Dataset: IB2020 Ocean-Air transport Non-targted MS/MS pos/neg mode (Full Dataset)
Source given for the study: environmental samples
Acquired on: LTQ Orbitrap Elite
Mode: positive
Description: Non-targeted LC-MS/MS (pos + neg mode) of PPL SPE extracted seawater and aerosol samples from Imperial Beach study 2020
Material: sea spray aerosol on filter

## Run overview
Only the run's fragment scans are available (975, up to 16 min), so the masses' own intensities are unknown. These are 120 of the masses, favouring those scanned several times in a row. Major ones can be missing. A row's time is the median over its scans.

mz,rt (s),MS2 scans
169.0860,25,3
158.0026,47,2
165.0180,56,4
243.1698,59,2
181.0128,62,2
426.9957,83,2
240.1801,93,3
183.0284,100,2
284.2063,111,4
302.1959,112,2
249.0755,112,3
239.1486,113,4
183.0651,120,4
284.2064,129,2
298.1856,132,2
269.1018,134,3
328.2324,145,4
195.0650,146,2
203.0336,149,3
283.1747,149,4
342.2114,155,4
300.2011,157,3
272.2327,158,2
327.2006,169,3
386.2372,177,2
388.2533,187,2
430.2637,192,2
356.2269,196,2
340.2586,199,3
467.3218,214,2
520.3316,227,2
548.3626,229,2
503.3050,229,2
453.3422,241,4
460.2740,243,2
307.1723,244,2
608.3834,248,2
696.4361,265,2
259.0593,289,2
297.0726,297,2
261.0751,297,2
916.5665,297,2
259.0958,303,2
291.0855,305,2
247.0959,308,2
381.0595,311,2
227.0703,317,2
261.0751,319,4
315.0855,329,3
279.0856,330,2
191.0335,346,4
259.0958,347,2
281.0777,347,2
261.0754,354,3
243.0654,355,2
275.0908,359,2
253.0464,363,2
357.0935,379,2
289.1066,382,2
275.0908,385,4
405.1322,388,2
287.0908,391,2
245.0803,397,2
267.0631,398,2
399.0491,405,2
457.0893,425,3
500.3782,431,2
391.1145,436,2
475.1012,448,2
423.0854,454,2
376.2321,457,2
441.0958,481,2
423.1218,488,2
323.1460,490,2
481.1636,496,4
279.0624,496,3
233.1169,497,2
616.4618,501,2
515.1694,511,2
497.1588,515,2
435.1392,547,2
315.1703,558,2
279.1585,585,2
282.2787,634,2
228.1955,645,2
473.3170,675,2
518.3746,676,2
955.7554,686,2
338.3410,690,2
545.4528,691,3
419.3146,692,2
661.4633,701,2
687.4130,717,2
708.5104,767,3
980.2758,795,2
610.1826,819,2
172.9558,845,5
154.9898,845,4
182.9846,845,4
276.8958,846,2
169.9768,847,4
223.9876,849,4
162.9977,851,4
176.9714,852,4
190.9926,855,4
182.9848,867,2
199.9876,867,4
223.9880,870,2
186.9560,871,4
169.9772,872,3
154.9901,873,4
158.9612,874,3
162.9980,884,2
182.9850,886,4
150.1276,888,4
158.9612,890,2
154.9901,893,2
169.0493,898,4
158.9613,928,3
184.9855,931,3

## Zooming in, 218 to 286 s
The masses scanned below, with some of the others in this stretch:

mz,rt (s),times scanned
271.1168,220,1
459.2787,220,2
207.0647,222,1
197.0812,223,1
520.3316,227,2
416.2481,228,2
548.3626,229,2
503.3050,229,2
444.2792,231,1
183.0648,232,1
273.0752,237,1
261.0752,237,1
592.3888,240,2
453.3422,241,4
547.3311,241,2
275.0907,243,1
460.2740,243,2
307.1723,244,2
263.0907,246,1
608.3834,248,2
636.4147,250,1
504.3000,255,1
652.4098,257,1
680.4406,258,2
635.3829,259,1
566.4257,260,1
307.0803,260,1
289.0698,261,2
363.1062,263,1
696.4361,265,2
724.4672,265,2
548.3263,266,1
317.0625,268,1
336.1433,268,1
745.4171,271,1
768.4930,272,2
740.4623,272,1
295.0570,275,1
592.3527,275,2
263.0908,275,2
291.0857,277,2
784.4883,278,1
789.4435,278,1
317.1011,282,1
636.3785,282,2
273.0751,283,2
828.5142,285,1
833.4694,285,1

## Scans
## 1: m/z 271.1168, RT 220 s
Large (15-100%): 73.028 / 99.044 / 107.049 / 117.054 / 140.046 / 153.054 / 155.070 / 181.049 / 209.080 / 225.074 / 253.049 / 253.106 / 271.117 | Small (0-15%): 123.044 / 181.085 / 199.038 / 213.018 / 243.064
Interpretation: Tentative composition C13H19O6+. Estimated probability 0.63.
Fragment ions:
m/z 271.117 precursor
m/z 253.106 C13H17O5+ (loss of H2O)
m/z 225.074 C11H13O5+ (loss of C2H6O)
m/z 209.080 C11H13O4+ (loss of C2H6O2)
m/z 181.085 C10H13O3+ (loss of C3H6O3)
m/z 181.049 C9H9O4+ (loss of C4H10O2)
m/z 155.070 C8H11O3+
m/z 153.054 C8H9O3+
m/z 140.046 C7H8O3+•
m/z 123.044 C7H7O2+
m/z 117.054 C5H9O3+
m/z 107.049 C7H7O+
m/z 99.044 C5H7O2+
m/z 73.028 C3H5O2+

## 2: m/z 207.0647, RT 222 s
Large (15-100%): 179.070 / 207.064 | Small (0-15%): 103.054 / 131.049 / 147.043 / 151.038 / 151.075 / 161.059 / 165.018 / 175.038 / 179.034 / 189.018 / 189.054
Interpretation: The ion is C11H11O4+. Estimated probability 1.00.
Fragment ions:
m/z 207.064 precursor
m/z 189.054 C11H9O3+ (loss of H2O)
m/z 179.070 C10H11O3+ (loss of CO)
m/z 179.034 C9H7O4+ (loss of C2H4)
m/z 175.038 C10H7O3+ (loss of CH4O)
m/z 165.018 C8H5O4+ (loss of C3H6)
m/z 161.059 C10H9O2+ (loss of CH2O2)
m/z 151.075 C9H11O2+ (loss of C2O2)
m/z 151.038 C8H7O3+ (loss of C3H4O)
m/z 147.043 C9H7O2+ (loss of C2H4O2)
m/z 131.049 C9H7O+ (loss of C2H4O3)

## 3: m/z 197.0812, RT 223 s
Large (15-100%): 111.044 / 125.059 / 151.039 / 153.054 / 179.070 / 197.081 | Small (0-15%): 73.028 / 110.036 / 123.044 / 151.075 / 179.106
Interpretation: Likely formula C10H12O4 ([M+H]+, ion C10H13O4+). Estimated probability 0.96.
Fragment ions:
m/z 197.081 precursor
m/z 179.070 C10H11O3+ (loss of H2O)
m/z 153.054 C8H9O3+ (loss of C2H4O)
m/z 151.075 C9H11O2+ (loss of CH2O2)
m/z 151.039 C8H7O3+ (loss of C2H6O)
m/z 125.059 C7H9O2+ (loss of C3H4O2)
m/z 111.044 C6H7O2+ (loss of C4H6O2)
m/z 73.028 C3H5O2+

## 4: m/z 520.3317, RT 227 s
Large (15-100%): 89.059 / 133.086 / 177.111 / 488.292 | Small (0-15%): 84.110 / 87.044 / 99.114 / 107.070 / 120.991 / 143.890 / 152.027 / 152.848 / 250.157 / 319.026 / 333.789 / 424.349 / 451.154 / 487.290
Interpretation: undecaethylene glycol, OCCOCCOCCOCCOCCOCCOCCOCCOCCOCCOCCO; C22H46O12, [M+NH4]+. No standard was run. Estimated probability 0.92. Class: Organooxygen compounds.
Chance of each structure for C22H46O12 [M+NH4]+:
undecaethylene glycol, OCCOCCOCCOCCOCCOCCOCCOCCOCCOCCOCCO, p=92%
other, p=8%
Fragment ions:
m/z 177.111 C8H17O4+
m/z 133.086 C6H13O3+
m/z 107.070 C4H11O3+
m/z 89.059 C4H9O2+
m/z 87.044 C4H7O2+

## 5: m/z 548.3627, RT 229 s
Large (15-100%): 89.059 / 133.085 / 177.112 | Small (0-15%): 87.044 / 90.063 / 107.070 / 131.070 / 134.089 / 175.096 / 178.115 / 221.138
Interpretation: Likely formula C24H50O12 ([M+NH4]+, ion C24H54NO12+). Estimated probability 0.95. Class: Organooxygen compounds.
Chance of each structure for C24H50O12 [M+NH4]+:
CCOCCOCCOCCOCCOCCOCCOCCOCCOCCOCCOCCO (in silico), p=13%
other, p=87%
Fragment ions:
m/z 177.112 C8H17O4+
m/z 133.085 C6H13O3+
m/z 131.070 C6H11O3+
m/z 107.070 C4H11O3+
m/z 89.059 C4H9O2+
m/z 87.044 C4H7O2+

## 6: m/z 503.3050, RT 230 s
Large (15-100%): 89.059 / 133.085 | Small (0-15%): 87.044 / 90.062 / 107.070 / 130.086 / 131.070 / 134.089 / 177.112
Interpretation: Appears at about the same time as scan 4, and the two masses fit one molecule, C22H46O12, as [M+NH4]+ there and [M+H]+ here. Neutral formula C22H46O12 ([M+H]+); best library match undecaethylene glycol, SMILES OCCOCCOCCOCCOCCOCCOCCOCCOCCOCCOCCO.
Fragment ions:
m/z 177.112 C8H17O4+
m/z 133.085 C6H13O3+
m/z 131.070 C6H11O3+
m/z 107.070 C4H11O3+
m/z 89.059 C4H9O2+
m/z 87.044 C4H7O2+

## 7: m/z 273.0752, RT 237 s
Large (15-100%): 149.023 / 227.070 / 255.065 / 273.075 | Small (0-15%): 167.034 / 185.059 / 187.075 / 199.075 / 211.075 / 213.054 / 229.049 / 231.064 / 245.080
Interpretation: The ion is C15H13O5+. Estimated probability 1.00.
Fragment ions:
m/z 273.075 precursor
m/z 255.065 C15H11O4+ (loss of H2O)
m/z 227.070 C14H11O3+ (loss of CH2O2)
m/z 213.054 C13H9O3+ (loss of C2H4O2)
m/z 211.075 C14H11O2+ (loss of CH2O3)
m/z 149.023 C8H5O3+

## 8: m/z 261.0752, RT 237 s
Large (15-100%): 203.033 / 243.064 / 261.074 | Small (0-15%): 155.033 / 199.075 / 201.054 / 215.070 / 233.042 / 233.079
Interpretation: Likely formula C14H12O5 ([M+H]+, ion C14H13O5+). Estimated probability 0.74.
Fragment ions:
m/z 261.074 precursor
m/z 243.064 C14H11O4+ (loss of H2O)
m/z 203.033 C11H7O4+ (loss of C3H6O)
m/z 201.054 C12H9O3+ (loss of C2H4O2)
m/z 199.075 C13H11O2+ (loss of CH2O3)
m/z 155.033 C7H7O4+

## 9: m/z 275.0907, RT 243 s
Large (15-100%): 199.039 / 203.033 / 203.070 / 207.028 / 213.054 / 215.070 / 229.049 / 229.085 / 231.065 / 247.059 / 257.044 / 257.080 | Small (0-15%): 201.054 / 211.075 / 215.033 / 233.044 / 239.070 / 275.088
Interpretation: Likely formula C15H14O5 ([M+H]+, ion C15H15O5+). Estimated probability 0.95.
Fragment ions:
m/z 275.088 precursor
m/z 257.080 C15H13O4+ (loss of H2O)
m/z 247.059 C13H11O5+ (loss of C2H4)
m/z 239.070 C15H11O3+ (loss of 2 H2O)
m/z 233.044 C12H9O5+ (loss of C3H6)
m/z 231.065 C13H11O4+ (loss of C2H4O)
m/z 229.085 C14H13O3+ (loss of CH2O2)
m/z 229.049 C13H9O4+ (loss of C2H6O)
m/z 215.070 C13H11O3+ (loss of C2H4O2)
m/z 215.033 C12H7O4+ (loss of C3H8O)
m/z 213.054 C13H9O3+ (loss of C2H6O2)
m/z 211.075 C14H11O2+ (loss of CH2O2 + H2O)
m/z 207.028 C10H7O5+ (loss of C5H8)
m/z 203.070 C12H11O3+ (loss of C3H4O2)
m/z 203.033 C11H7O4+ (loss of C4H8O)
m/z 201.054 C12H9O3+ (loss of C3H6O2)
m/z 199.039 C12H7O3+ (loss of C3H8O2)

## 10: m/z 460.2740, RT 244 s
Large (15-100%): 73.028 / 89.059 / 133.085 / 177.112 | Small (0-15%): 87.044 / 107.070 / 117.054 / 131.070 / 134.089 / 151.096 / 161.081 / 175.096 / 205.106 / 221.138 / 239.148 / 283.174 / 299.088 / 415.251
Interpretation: Likely formula C19H38O11 ([M+NH4]+, ion C19H42NO11+). Estimated probability 0.95. Class: Carboxylic acids and derivatives.
Chance of each structure for C19H38O11 [M+NH4]+:
O=COCCOCCOCCOCCOCCOCCOCCOCCOCCO (in silico), p=21%
other, p=79%
Fragment ions:
m/z 205.106 C9H17O5+
m/z 177.112 C8H17O4+
m/z 133.085 C6H13O3+
m/z 131.070 C6H11O3+
m/z 117.054 C5H9O3+
m/z 107.070 C4H11O3+
m/z 89.059 C4H9O2+
m/z 87.044 C4H7O2+
m/z 73.028 C3H5O2+

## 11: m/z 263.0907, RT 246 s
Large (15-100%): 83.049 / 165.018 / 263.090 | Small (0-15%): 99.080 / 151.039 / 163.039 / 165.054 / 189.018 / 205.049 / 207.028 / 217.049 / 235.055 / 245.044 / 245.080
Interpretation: The ion is C14H15O5+. Estimated probability 0.99.
Fragment ions:
m/z 263.090 precursor
m/z 245.080 C14H13O4+ (loss of H2O)
m/z 207.028 C10H7O5+ (loss of C4H8)
m/z 165.054 C9H9O3+ (loss of C5H6O2)
m/z 165.018 C8H5O4+ (loss of C6H10O)
m/z 163.039 C9H7O3+
m/z 151.039 C8H7O3+
m/z 99.080 C6H11O+
m/z 83.049 C5H7O+

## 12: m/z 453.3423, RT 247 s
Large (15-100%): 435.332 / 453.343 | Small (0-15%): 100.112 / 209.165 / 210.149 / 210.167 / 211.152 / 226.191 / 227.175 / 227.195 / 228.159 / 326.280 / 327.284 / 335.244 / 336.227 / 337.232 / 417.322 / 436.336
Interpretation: [M+H]+ of C24H44N4O4; best candidate, uncertain: O=C1CCCCC(=O)NCCCCCCNC(=O)CCCCC(=O)NCCCCCCN1. Estimated probability 0.65.
Chance of each structure for C24H44N4O4 [M+H]+:
O=C1CCCCC(=O)NCCCCCCNC(=O)CCCCC(=O)NCCCCCCN1, p=65%
O=C1CCCCCNC(=O)CCCCCNC(=O)CCCCCNC(=O)CCCCCN1, p=8%
other, p=27%
Fragment ions:
m/z 453.343 precursor
m/z 435.332 C24H43N4O3+ (loss of H2O)
m/z 336.227 C18H30N3O3+
m/z 326.280 C18H36N3O2+
m/z 226.191 C12H24N3O+
m/z 210.149 C12H20NO2+
m/z 209.165 C12H21N2O+
m/z 100.112 C6H14N+

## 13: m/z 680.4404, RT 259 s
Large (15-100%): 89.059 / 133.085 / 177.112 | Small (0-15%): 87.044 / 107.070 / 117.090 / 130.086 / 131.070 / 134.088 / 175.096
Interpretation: Likely formula C30H62O15 ([M+NH4]+, ion C30H66NO15+). Estimated probability 0.87.
Chance of each structure for C30H62O15 [M+NH4]+:
CCOCCOCCOCCOCCOCCOCCOCCOCCOCCOCCOCCOCCOCCOCCO, p=43%
OCCOCCOCCOCCOCCOCCOCCCCOCCOCCOCCOCCOCCOCCOCCO, p=17%
other, p=40%
Fragment ions:
m/z 177.112 C8H17O4+
m/z 133.085 C6H13O3+
m/z 131.070 C6H11O3+
m/z 107.070 C4H11O3+
m/z 89.059 C4H9O2+
m/z 87.044 C4H7O2+

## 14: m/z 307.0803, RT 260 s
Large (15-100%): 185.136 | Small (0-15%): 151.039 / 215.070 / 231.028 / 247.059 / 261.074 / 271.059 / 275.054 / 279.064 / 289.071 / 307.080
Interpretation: The ion is C15H15O7+. This ion alone may not settle the call.

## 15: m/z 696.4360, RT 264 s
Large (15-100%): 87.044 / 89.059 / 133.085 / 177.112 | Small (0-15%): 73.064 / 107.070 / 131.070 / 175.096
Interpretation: [M+NH4]+ of C30H62O16, probably HO-PEG15-OH, OCCOCCOCCOCCOCCOCCOCCOCCOCCOCCOCCOCCOCCOCCOCCO. Estimated probability 0.89. Class: Organooxygen compounds.
Chance of each structure for C30H62O16 [M+NH4]+:
HO-PEG15-OH, OCCOCCOCCOCCOCCOCCOCCOCCOCCOCCOCCOCCOCCOCCOCCO, p=89%
other, p=11%
Fragment ions:
m/z 177.112 C8H17O4+
m/z 133.085 C6H13O3+
m/z 131.070 C6H11O3+
m/z 107.070 C4H11O3+
m/z 89.059 C4H9O2+
m/z 87.044 C4H7O2+

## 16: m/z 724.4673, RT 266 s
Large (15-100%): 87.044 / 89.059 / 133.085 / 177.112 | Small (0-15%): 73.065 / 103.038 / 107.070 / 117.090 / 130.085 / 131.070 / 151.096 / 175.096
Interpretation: Tentative composition C32H70NO16+. Estimated probability 0.59.
Chance of each structure for C32H66O16 [M+NH4]+:
OCCOCCOCCOCCOCCOCCOCCOCCCCOCCOCCOCCOCCOCCOCCOCCO (in silico), p=11%
CCOCCOCCOCCOCCOCCOCCOCCOCCOCCOCCOCCOCCOCCOCCOCCO, p=4%
other, p=85%
Fragment ions:
m/z 177.112 C8H17O4+
m/z 133.085 C6H13O3+
m/z 131.070 C6H11O3+
m/z 107.070 C4H11O3+
m/z 89.059 C4H9O2+
m/z 87.044 C4H7O2+

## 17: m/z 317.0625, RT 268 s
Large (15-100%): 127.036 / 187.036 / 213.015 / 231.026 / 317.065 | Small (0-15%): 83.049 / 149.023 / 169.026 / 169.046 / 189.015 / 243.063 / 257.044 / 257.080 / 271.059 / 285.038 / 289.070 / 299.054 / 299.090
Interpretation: Losses from the precursor: C2H2O3 to 243.063. Formula candidates: C14H14NaO7+ 0.70. The first would be C14H14O7 as [M+Na]+. If C14H14NaO7+: peaks explained: 257.044 C14H9O5+, 243.063 C12H12NaO4+, 231.026 C10H8NaO5+, 213.015 C10H6NaO4+, 189.015 C8H6NaO4+, 187.036 C9H8NaO3+, 169.046 C6H10NaO4+, 169.026 C9H6NaO2+, 149.023 C8H5O3+, 127.036 C4H8NaO3+, 83.049 C5H7O+.

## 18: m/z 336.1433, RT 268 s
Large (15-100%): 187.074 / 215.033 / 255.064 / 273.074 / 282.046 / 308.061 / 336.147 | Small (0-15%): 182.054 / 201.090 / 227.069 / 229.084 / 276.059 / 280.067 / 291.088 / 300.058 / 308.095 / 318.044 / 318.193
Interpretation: Tentative composition C17H22NO6+.

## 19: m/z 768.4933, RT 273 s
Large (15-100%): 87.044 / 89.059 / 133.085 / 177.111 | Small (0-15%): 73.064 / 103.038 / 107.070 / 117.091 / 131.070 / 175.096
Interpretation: Likely formula C34H70O17 ([M+NH4]+, ion C34H74NO17+). Estimated probability 0.90. Class: Organooxygen compounds.
Chance of each structure for C34H70O17 [M+NH4]+:
CCC(CO)(COCCOCCOCCOCCOCCOCCOCCO)COCCOCCOCCOCCOCCOCCOCCO (in silico), p=7%
CCC(COCCOCCOCCOCCO)(COCCOCCOCCOCCOCCO)COCCOCCOCCOCCOCCO (in silico), p=4%
other, p=89%
Fragment ions:
m/z 177.111 C8H17O4+
m/z 133.085 C6H13O3+
m/z 131.070 C6H11O3+
m/z 107.070 C4H11O3+
m/z 89.059 C4H9O2+
m/z 87.044 C4H7O2+

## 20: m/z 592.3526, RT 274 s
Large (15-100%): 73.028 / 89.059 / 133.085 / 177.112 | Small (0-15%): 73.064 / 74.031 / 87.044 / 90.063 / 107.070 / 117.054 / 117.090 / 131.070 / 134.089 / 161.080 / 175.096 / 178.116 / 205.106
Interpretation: Likely formula C25H50O14 ([M+NH4]+, ion C25H54NO14+). Estimated probability 0.98.
Chance of each structure for C25H50O14 [M+NH4]+:
O=COCCOCCOCCOCCOCCOCCOCCOCCOCCOCCOCCOCCO (in silico), p=19%
COC(=O)COCCOCCOCCOCCOCCOCCOCCOCCOCCOCCOCCO, p=5%
O=C(O)CCOCCOCCOCCOCCOCCOCCOCCOCCOCCOCCOCCO, p=4%
other, p=72%
Fragment ions:
m/z 205.106 C9H17O5+
m/z 177.112 C8H17O4+
m/z 133.085 C6H13O3+
m/z 117.054 C5H9O3+
m/z 107.070 C4H11O3+
m/z 89.059 C4H9O2+
m/z 87.044 C4H7O2+
m/z 73.028 C3H5O2+

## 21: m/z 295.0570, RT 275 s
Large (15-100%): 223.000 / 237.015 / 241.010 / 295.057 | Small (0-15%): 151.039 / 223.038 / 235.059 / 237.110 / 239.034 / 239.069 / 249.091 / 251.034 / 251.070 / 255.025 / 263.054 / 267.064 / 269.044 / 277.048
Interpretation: Formula candidates: C15H12NaO5+ 0.53. The first would be C15H12O5 as [M+Na]+.

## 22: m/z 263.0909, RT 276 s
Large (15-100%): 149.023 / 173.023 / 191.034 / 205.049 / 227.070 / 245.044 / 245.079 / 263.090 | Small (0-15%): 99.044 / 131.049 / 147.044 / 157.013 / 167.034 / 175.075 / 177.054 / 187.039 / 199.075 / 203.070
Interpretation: The ion is C14H15O5+. Estimated probability 1.00.
Fragment ions:
m/z 263.090 precursor
m/z 245.079 C14H13O4+ (loss of H2O)
m/z 227.070 C14H11O3+ (loss of 2 H2O)
m/z 205.049 C11H9O4+ (loss of C3H6O)
m/z 199.075 C13H11O2+ (loss of CH2O2 + H2O)
m/z 191.034 C10H7O4+ (loss of C4H8O)
m/z 187.039 C11H7O3+ (loss of C3H8O2)
m/z 157.013 C6H5O5+
m/z 149.023 C8H5O3+
m/z 147.044 C9H7O2+

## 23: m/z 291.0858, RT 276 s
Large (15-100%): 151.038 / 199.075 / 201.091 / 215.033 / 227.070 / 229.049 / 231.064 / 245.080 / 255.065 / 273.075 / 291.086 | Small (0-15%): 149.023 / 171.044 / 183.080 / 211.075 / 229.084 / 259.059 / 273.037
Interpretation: Likely formula C15H14O6 ([M+H]+, ion C15H15O6+). Estimated probability 0.97.
Fragment ions:
m/z 291.086 precursor
m/z 273.075 C15H13O5+ (loss of H2O)
m/z 259.059 C14H11O5+ (loss of CH4O)
m/z 255.065 C15H11O4+ (loss of 2 H2O)
m/z 245.080 C14H13O4+ (loss of CH2O2)
m/z 231.064 C13H11O4+ (loss of C2H4O2)
m/z 229.084 C14H13O3+ (loss of CH2O3)
m/z 229.049 C13H9O4+ (loss of C2H6O2)
m/z 227.070 C14H11O3+ (loss of CH2O2 + H2O)
m/z 215.033 C12H7O4+ (loss of C3H8O2)
m/z 211.075 C14H11O2+ (loss of CH4O4)
m/z 201.091 C13H13O2+ (loss of C2H2O4)
m/z 199.075 C13H11O2+ (loss of C2H4O4)
m/z 183.080 C13H11O+
m/z 171.044 C11H7O2+
m/z 151.038 C8H7O3+
m/z 149.023 C8H5O3+

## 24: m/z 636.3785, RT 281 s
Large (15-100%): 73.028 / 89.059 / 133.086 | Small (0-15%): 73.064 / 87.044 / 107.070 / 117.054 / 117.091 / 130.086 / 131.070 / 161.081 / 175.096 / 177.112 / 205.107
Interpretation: Likely formula C27H54O15 ([M+NH4]+, ion C27H58NO15+). Estimated probability 0.98. Class: Carboxylic acids and derivatives.
Chance of each structure for C27H54O15 [M+NH4]+:
O=C(O)CCOCCOCCOCCOCCOCCOCCOCCOCCOCCOCCOCCOCCO, p=16%
O=COCCOCCOCCOCCOCCOCCOCCOCCOCCOCCOCCOCCOCCO (in silico), p=11%
COC(=O)COCCOCCOCCOCCOCCOCCOCCOCCOCCOCCOCCOCCO, p=7%
other, p=66%
Fragment ions:
m/z 205.107 C9H17O5+
m/z 177.112 C8H17O4+
m/z 133.086 C6H13O3+
m/z 131.070 C6H11O3+
m/z 117.054 C5H9O3+
m/z 107.070 C4H11O3+
m/z 89.059 C4H9O2+
m/z 87.044 C4H7O2+
m/z 73.028 C3H5O2+

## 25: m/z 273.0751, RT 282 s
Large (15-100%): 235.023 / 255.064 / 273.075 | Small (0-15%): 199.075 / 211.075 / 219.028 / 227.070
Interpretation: Likely formula C15H12O5 ([M+H]+, ion C15H13O5+). Much of the strong signal is not assigned to this ion.

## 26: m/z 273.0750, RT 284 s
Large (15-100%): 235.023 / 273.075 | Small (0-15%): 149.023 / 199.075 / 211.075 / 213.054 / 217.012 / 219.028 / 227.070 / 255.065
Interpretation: Likely formula C15H12O5 ([M+H]+, ion C15H13O5+). Much of the strong signal is not assigned to this ion.

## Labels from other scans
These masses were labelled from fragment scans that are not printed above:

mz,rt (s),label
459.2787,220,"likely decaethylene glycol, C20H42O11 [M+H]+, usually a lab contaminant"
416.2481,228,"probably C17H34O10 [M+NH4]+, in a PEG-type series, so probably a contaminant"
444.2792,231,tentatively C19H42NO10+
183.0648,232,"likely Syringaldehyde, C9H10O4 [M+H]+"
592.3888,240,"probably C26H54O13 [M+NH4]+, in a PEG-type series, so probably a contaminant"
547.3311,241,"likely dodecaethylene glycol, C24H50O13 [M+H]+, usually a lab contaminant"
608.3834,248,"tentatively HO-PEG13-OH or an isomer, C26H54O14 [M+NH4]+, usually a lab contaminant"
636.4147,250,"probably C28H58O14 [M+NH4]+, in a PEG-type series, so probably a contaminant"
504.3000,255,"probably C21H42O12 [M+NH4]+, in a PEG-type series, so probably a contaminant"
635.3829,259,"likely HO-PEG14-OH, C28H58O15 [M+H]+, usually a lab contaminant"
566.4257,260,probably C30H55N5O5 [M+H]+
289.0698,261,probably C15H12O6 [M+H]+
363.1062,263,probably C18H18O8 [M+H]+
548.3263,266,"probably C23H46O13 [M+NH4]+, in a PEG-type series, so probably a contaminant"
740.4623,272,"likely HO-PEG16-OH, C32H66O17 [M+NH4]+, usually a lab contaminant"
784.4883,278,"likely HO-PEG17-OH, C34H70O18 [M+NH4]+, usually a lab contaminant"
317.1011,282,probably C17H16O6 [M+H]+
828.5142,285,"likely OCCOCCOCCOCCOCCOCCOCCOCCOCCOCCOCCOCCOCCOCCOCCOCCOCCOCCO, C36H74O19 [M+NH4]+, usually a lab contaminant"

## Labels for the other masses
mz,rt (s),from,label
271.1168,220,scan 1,tentatively C13H19O6+
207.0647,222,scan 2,C11H11O4+
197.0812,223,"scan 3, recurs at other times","probably C10H12O4 [M+H]+ (perhaps background, or a peak's tail)"
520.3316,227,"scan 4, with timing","probably [M+NH4]+ of the molecule that gives 503.3050 (putatively undecaethylene glycol), usually a lab contaminant"
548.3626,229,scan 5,"probably C24H50O12 [M+NH4]+, in a PEG-type series, so probably a contaminant"
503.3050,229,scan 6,"putatively undecaethylene glycol, C22H46O12 [M+H]+, usually a lab contaminant"
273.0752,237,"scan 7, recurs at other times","C15H13O5+ (perhaps background, or a peak's tail)"
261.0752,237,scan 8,probably C14H12O5 [M+H]+
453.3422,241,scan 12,"tentatively O=C1CCCCC(=O)NCCCCCCNC(=O)CCCCC(=O)NCCCCCCN1, C24H44N4O4 [M+H]+, usually a lab contaminant"
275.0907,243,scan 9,probably C15H14O5 [M+H]+
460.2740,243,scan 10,"probably C19H38O11 [M+NH4]+, in a PEG-type series, so probably a contaminant"
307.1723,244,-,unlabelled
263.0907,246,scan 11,C14H15O5+
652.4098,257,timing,"probably [M+NH4]+ of the molecule that gives 635.3829 (likely HO-PEG14-OH), usually a lab contaminant"
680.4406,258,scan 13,"probably C30H62O15 [M+NH4]+, in a PEG-type series, so probably a contaminant"
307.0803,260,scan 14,probably C15H15O7+
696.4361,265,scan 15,"likely HO-PEG15-OH, C30H62O16 [M+NH4]+, usually a lab contaminant"
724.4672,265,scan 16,"tentatively C32H70NO16+, in a PEG-type series, so probably a contaminant"
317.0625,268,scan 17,unlabelled
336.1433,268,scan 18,tentatively C17H22NO6+
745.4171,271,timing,"probably [M+Na]+ of the molecule that gives 740.4623 (likely HO-PEG16-OH), usually a lab contaminant"
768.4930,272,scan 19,"probably C34H70O17 [M+NH4]+, in a PEG-type series, so probably a contaminant"
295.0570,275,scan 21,unlabelled
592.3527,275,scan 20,"probably C25H50O14 [M+NH4]+, in a PEG-type series, so probably a contaminant"
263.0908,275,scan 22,C14H15O5+
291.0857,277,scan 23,probably C15H14O6 [M+H]+
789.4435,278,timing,"probably [M+Na]+ of the molecule that gives 784.4883 (likely HO-PEG17-OH), usually a lab contaminant"
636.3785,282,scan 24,"probably C27H54O15 [M+NH4]+, in a PEG-type series, so probably a contaminant"
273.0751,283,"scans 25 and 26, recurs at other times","probably C15H12O5 [M+H]+ (the spectrum may be mixed) (perhaps background, or a peak's tail)"
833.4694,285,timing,"probably [M+Na]+ of the molecule that gives 828.5142 (C36H74O19), usually a lab contaminant"

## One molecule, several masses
- At 229 s, 2 masses probably come from one molecule, putatively undecaethylene glycol (C22H46O12), usually a lab contaminant: 503.3050 [M+H]+ and 520.3316 [M+NH4]+.
- At 259 s, 2 masses probably come from one molecule, likely HO-PEG14-OH (C28H58O15), usually a lab contaminant: 635.3829 [M+H]+ and 652.4098 [M+NH4]+.
- At 272 s, 2 masses probably come from one molecule, likely HO-PEG16-OH (C32H66O17), usually a lab contaminant: 740.4623 [M+NH4]+ and 745.4171 [M+Na]+.
- At 278 s, 2 masses probably come from one molecule, likely HO-PEG17-OH (C34H70O18), usually a lab contaminant: 784.4883 [M+NH4]+ and 789.4435 [M+Na]+.
- At 285 s, 2 masses probably come from one molecule, likely OCCOCCOCCOCCOCCOCCOCCOCCOCCOCCOCCOCCOCCOCCOCCOCCOCCOCCO (C36H74O19), usually a lab contaminant: 828.5142 [M+NH4]+ and 833.4694 [M+Na]+.